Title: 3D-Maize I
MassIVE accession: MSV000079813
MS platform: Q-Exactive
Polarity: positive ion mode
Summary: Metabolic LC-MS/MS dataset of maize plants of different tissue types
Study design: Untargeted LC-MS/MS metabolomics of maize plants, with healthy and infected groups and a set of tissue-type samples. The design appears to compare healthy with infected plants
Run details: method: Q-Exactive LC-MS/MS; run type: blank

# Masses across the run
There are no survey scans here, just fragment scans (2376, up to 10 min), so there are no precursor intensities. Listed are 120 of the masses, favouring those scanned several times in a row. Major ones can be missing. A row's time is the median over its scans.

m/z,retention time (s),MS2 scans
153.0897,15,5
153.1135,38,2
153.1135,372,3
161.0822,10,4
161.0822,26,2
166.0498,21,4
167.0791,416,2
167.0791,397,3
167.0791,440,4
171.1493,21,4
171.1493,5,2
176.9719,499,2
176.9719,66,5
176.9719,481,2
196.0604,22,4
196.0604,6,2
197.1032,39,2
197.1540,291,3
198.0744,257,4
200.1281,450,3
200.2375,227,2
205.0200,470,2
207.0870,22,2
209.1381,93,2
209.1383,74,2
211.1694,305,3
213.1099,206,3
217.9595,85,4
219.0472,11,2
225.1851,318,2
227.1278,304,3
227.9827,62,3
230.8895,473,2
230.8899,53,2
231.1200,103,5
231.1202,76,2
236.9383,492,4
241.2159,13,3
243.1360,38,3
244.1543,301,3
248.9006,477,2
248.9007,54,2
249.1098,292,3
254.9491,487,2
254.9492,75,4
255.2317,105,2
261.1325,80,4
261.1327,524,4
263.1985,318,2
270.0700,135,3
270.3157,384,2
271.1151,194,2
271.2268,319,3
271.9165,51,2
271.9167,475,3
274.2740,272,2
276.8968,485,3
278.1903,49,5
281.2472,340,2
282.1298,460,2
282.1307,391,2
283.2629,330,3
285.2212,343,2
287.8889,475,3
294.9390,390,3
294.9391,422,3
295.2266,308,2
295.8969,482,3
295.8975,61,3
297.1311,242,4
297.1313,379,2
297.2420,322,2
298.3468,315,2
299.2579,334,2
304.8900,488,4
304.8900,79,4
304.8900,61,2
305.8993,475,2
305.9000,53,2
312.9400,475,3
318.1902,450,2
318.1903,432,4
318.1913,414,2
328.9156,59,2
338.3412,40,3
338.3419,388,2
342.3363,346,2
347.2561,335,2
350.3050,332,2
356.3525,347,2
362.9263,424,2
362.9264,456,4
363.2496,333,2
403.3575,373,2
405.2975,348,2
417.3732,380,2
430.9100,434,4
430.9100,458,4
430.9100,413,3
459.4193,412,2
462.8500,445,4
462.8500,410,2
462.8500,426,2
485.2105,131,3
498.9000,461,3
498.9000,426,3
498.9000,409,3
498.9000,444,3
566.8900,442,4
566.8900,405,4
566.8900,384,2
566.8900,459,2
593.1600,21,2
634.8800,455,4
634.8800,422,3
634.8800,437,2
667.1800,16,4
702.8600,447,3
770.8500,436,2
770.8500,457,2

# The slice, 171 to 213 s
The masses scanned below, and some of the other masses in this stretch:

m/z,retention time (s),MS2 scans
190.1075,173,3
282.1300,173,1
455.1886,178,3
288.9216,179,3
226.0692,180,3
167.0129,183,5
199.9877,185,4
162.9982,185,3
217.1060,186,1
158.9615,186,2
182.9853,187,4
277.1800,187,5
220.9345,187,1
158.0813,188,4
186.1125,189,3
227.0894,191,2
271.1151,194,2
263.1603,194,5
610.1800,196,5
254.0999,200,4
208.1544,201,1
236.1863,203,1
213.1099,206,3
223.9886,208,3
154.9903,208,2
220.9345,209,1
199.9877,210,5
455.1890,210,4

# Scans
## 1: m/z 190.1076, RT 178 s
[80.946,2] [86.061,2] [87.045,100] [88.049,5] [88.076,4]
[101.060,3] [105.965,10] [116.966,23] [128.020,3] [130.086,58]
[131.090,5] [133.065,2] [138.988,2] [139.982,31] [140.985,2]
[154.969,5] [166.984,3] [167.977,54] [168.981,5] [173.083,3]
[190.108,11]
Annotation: Composition C8H16NO4+; not identified further. (p = 1.00).
Peak assignments: 87.045 C4H7O2+ | 130.086 C6H12NO2+ | 190.108 C8H16NO4+ precursor

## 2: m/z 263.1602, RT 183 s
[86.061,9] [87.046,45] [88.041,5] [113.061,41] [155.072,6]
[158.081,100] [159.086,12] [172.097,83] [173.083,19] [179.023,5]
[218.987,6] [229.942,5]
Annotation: Ion formula probably C11H23N2O5+. This ion alone may not settle the call. (p = 0.83).
Peak assignments: 86.061 C4H8NO+ | 155.072 C8H11O3+ | 158.081 C7H12NO3+ | 172.097 C8H14NO3+

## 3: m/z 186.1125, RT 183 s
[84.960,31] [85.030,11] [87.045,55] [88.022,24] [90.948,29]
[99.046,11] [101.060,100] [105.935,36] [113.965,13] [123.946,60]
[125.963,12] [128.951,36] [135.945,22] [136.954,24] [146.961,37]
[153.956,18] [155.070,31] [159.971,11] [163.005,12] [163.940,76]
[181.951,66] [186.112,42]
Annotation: Ion formula probably C9H16NO3+. Much of the strong signal is not assigned to this ion.

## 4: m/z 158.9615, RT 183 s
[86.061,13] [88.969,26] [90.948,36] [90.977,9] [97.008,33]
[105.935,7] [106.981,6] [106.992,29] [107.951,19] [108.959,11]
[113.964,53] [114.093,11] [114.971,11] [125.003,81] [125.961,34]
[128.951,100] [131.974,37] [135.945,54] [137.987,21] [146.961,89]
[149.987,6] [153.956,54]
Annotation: Reads as salt cluster ion. (p = 0.80)

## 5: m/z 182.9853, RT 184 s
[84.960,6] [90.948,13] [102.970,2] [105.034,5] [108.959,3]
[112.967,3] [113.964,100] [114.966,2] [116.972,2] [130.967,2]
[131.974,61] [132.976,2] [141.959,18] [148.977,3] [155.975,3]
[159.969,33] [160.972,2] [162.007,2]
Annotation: Reads as inorganic or metal-containing ion. (p = 0.80)

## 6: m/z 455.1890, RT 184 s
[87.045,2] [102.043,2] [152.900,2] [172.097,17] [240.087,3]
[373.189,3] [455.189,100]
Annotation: Composition C20H32NaO10+; not identified further. This ion alone may not settle the call.

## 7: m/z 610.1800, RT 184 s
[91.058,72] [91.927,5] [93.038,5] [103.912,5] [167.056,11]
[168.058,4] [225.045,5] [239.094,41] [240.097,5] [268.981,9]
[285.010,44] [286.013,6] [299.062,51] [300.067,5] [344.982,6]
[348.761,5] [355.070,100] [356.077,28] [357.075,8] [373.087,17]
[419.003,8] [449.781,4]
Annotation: Reads as siloxane background ion. (p = 0.95)

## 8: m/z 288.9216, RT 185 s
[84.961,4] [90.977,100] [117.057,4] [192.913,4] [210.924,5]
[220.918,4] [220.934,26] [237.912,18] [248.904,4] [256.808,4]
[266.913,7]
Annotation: Reads as inorganic or metal-containing ion. (p = 0.80)

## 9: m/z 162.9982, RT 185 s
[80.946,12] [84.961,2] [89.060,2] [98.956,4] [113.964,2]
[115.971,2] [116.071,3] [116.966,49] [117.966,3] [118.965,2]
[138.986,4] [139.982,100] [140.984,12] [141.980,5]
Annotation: Reads as inorganic or metal-containing ion. (p = 0.80)

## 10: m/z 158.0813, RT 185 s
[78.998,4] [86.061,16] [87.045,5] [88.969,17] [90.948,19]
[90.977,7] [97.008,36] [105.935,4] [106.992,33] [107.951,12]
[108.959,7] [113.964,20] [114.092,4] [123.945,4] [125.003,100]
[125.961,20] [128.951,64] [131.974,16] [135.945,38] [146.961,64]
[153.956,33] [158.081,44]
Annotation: Composition C7H12NO3+; not identified further. This ion alone may not settle the call. Much of the strong signal is not assigned to this ion.

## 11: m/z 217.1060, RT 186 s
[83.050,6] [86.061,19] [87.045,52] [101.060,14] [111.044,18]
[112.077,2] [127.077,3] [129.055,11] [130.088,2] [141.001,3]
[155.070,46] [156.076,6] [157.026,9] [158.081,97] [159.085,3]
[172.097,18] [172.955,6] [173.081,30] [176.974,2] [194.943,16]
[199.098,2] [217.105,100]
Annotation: Fragments with one fitting formula: 129.055 C6H9O3+, 101.060 C5H9O2+, 87.045 C4H7O2+, 86.061 C4H8NO+.

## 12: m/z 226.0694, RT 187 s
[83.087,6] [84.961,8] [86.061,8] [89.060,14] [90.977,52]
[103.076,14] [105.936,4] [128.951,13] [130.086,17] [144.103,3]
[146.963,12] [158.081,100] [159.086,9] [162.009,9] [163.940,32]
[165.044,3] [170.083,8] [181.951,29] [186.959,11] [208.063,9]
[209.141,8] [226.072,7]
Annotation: Ion formula probably C10H12NO5+. Much of the strong signal is not assigned to this ion.

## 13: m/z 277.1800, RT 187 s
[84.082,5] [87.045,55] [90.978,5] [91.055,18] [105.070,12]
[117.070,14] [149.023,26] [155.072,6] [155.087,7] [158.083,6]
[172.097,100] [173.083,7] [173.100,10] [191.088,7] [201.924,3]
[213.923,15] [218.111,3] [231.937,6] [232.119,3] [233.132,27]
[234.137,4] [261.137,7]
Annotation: Ion formula probably C17H25O3+. Possibly formed in the source. Much of the strong signal is not assigned to this ion.

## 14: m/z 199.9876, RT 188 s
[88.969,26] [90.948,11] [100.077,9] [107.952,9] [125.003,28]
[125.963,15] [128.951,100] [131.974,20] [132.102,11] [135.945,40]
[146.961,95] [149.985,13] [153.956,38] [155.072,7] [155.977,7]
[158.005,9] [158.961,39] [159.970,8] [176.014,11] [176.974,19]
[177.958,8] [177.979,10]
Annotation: Reads as inorganic or metal-containing ion. (p = 0.80)

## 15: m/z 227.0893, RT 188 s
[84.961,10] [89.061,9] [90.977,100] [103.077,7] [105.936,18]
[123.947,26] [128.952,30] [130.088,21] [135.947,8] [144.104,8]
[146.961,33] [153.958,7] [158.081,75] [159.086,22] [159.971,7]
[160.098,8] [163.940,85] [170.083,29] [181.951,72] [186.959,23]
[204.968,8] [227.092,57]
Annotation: Fragments with one fitting formula: 160.098 C7H14NO3+, 89.061 C4H9O2+.

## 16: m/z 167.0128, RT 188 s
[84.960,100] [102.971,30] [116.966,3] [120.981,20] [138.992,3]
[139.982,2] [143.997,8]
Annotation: Reads as inorganic or metal-containing ion. (p = 0.80)

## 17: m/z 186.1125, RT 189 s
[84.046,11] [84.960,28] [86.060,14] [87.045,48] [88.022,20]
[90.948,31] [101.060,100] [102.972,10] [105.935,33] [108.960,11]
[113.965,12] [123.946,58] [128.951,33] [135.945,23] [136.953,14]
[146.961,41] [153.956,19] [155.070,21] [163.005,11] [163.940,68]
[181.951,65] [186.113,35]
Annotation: Ion formula probably C9H16NO3+. Much of the strong signal is not assigned to this ion.

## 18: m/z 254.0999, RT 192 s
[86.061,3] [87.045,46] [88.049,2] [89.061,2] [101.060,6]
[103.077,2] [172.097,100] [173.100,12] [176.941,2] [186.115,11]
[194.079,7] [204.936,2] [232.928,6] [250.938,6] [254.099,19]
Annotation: Ion C10H17NNaO5+, likely [M+Na]+ of C10H17NO5; structure open. (p = 0.91). Likely class: Carboxylic acids and derivatives. This ion alone may not settle the call.
Peak assignments: 87.045 C4H7O2+ | 101.060 C5H9O2+ | 172.097 C8H14NO3+ | 194.079 C8H13NNaO3+ | 254.099 C10H17NNaO5+ precursor

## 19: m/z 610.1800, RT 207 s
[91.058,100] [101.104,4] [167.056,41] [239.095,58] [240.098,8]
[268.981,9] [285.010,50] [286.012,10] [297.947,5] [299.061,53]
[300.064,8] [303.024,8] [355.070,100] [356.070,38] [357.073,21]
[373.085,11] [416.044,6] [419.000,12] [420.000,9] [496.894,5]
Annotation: Reads as siloxane background ion. (p = 0.95)

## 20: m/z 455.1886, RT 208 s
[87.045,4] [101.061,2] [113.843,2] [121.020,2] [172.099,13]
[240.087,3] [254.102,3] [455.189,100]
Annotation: Composition C20H32NaO10+; not identified further. This ion alone may not settle the call.

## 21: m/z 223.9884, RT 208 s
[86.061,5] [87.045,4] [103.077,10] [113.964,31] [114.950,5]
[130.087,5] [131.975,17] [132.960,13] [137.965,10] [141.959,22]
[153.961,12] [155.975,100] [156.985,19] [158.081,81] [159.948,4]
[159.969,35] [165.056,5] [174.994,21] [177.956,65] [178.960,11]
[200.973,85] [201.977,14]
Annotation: Reads as inorganic or metal-containing ion. (p = 0.80)

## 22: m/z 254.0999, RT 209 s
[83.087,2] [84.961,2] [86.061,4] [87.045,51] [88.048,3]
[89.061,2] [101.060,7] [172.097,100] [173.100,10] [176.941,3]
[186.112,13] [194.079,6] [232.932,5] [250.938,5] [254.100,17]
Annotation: Tentatively 2-[acetyl(2-acetyloxyethyl)amino]ethyl acetate, CC(=O)OCCN(CCOC(C)=O)C(C)=O (C10H17NO5, [M+Na]+). (p = 0.64). Likely class: Carboxylic acids and derivatives.
Peak assignments: 87.045 C4H7O2+ | 101.060 C5H9O2+ | 172.097 C8H14NO3+ | 186.112 C9H16NO3+ | 194.079 C8H13NNaO3+ | 254.100 C10H17NNaO5+ precursor
Possible structures for C10H17NO5 [M+Na]+ (probability): 2-[acetyl(2-acetyloxyethyl)amino]ethyl acetate, CC(=O)OCCN(CCOC(C)=O)C(C)=O, p=64% | none of these, p=36%

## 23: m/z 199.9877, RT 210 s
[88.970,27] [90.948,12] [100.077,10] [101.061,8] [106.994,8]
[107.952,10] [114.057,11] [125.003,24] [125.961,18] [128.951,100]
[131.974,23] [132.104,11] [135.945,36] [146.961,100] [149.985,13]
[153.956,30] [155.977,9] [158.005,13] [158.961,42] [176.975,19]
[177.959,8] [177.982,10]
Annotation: Reads as inorganic or metal-containing ion. (p = 0.80)

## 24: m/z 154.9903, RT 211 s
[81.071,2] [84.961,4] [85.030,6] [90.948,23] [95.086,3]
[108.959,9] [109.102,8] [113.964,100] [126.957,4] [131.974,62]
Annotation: Probably not a sample metabolite as such: iron adduct ion, FeC4H7N2O+. (p = 0.92)

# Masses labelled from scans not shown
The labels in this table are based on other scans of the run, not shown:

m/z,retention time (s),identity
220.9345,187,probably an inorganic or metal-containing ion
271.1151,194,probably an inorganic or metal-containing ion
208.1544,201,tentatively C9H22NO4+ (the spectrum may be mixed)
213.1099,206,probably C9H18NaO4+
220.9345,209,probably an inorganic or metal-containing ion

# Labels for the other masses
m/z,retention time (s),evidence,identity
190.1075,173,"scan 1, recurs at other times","C8H16NO4+ (perhaps background, or a peak's tail)"
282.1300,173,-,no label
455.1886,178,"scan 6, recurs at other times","probably C20H32NaO10+ (perhaps background, or a peak's tail)"
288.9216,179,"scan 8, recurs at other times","probably an inorganic or metal-containing ion (perhaps background, or a peak's tail)"
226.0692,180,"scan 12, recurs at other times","tentatively C10H12NO5+ (the spectrum may be mixed) (perhaps background, or a peak's tail)"
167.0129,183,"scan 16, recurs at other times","probably an inorganic or metal-containing ion (perhaps background, or a peak's tail)"
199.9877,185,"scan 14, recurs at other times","probably an inorganic or metal-containing ion (perhaps background, or a peak's tail)"
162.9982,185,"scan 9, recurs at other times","probably an inorganic or metal-containing ion (perhaps background, or a peak's tail)"
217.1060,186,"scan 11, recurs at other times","no label (perhaps background, or a peak's tail)"
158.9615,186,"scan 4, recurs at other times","probably a salt cluster ion (perhaps background, or a peak's tail)"
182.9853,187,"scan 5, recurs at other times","probably an inorganic or metal-containing ion (perhaps background, or a peak's tail)"
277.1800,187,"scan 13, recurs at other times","tentatively C17H25O3+ (the spectrum may be mixed) (perhaps background, or a peak's tail)"
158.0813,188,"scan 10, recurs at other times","probably C7H12NO3+ (the spectrum may be mixed) (perhaps background, or a peak's tail)"
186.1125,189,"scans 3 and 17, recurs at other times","tentatively C9H16NO3+ (the spectrum may be mixed) (perhaps background, or a peak's tail)"
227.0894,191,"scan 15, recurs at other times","no label (perhaps background, or a peak's tail)"
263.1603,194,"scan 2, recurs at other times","tentatively C11H23N2O5+ (perhaps background, or a peak's tail)"
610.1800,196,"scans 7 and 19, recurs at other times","probably a siloxane background ion (perhaps background, or a peak's tail)"
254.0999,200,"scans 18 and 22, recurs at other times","tentatively 2-[acetyl(2-acetyloxyethyl)amino]ethyl acetate, C10H17NO5 [M+Na]+, usually a lab contaminant (perhaps background, or a peak's tail)"
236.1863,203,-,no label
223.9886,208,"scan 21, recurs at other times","probably an inorganic or metal-containing ion (perhaps background, or a peak's tail)"
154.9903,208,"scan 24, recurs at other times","probably an iron adduct ion (perhaps background, or a peak's tail)"
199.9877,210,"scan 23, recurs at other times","probably an inorganic or metal-containing ion (perhaps background, or a peak's tail)"
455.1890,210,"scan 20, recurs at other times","probably C20H32NaO10+ (perhaps background, or a peak's tail)"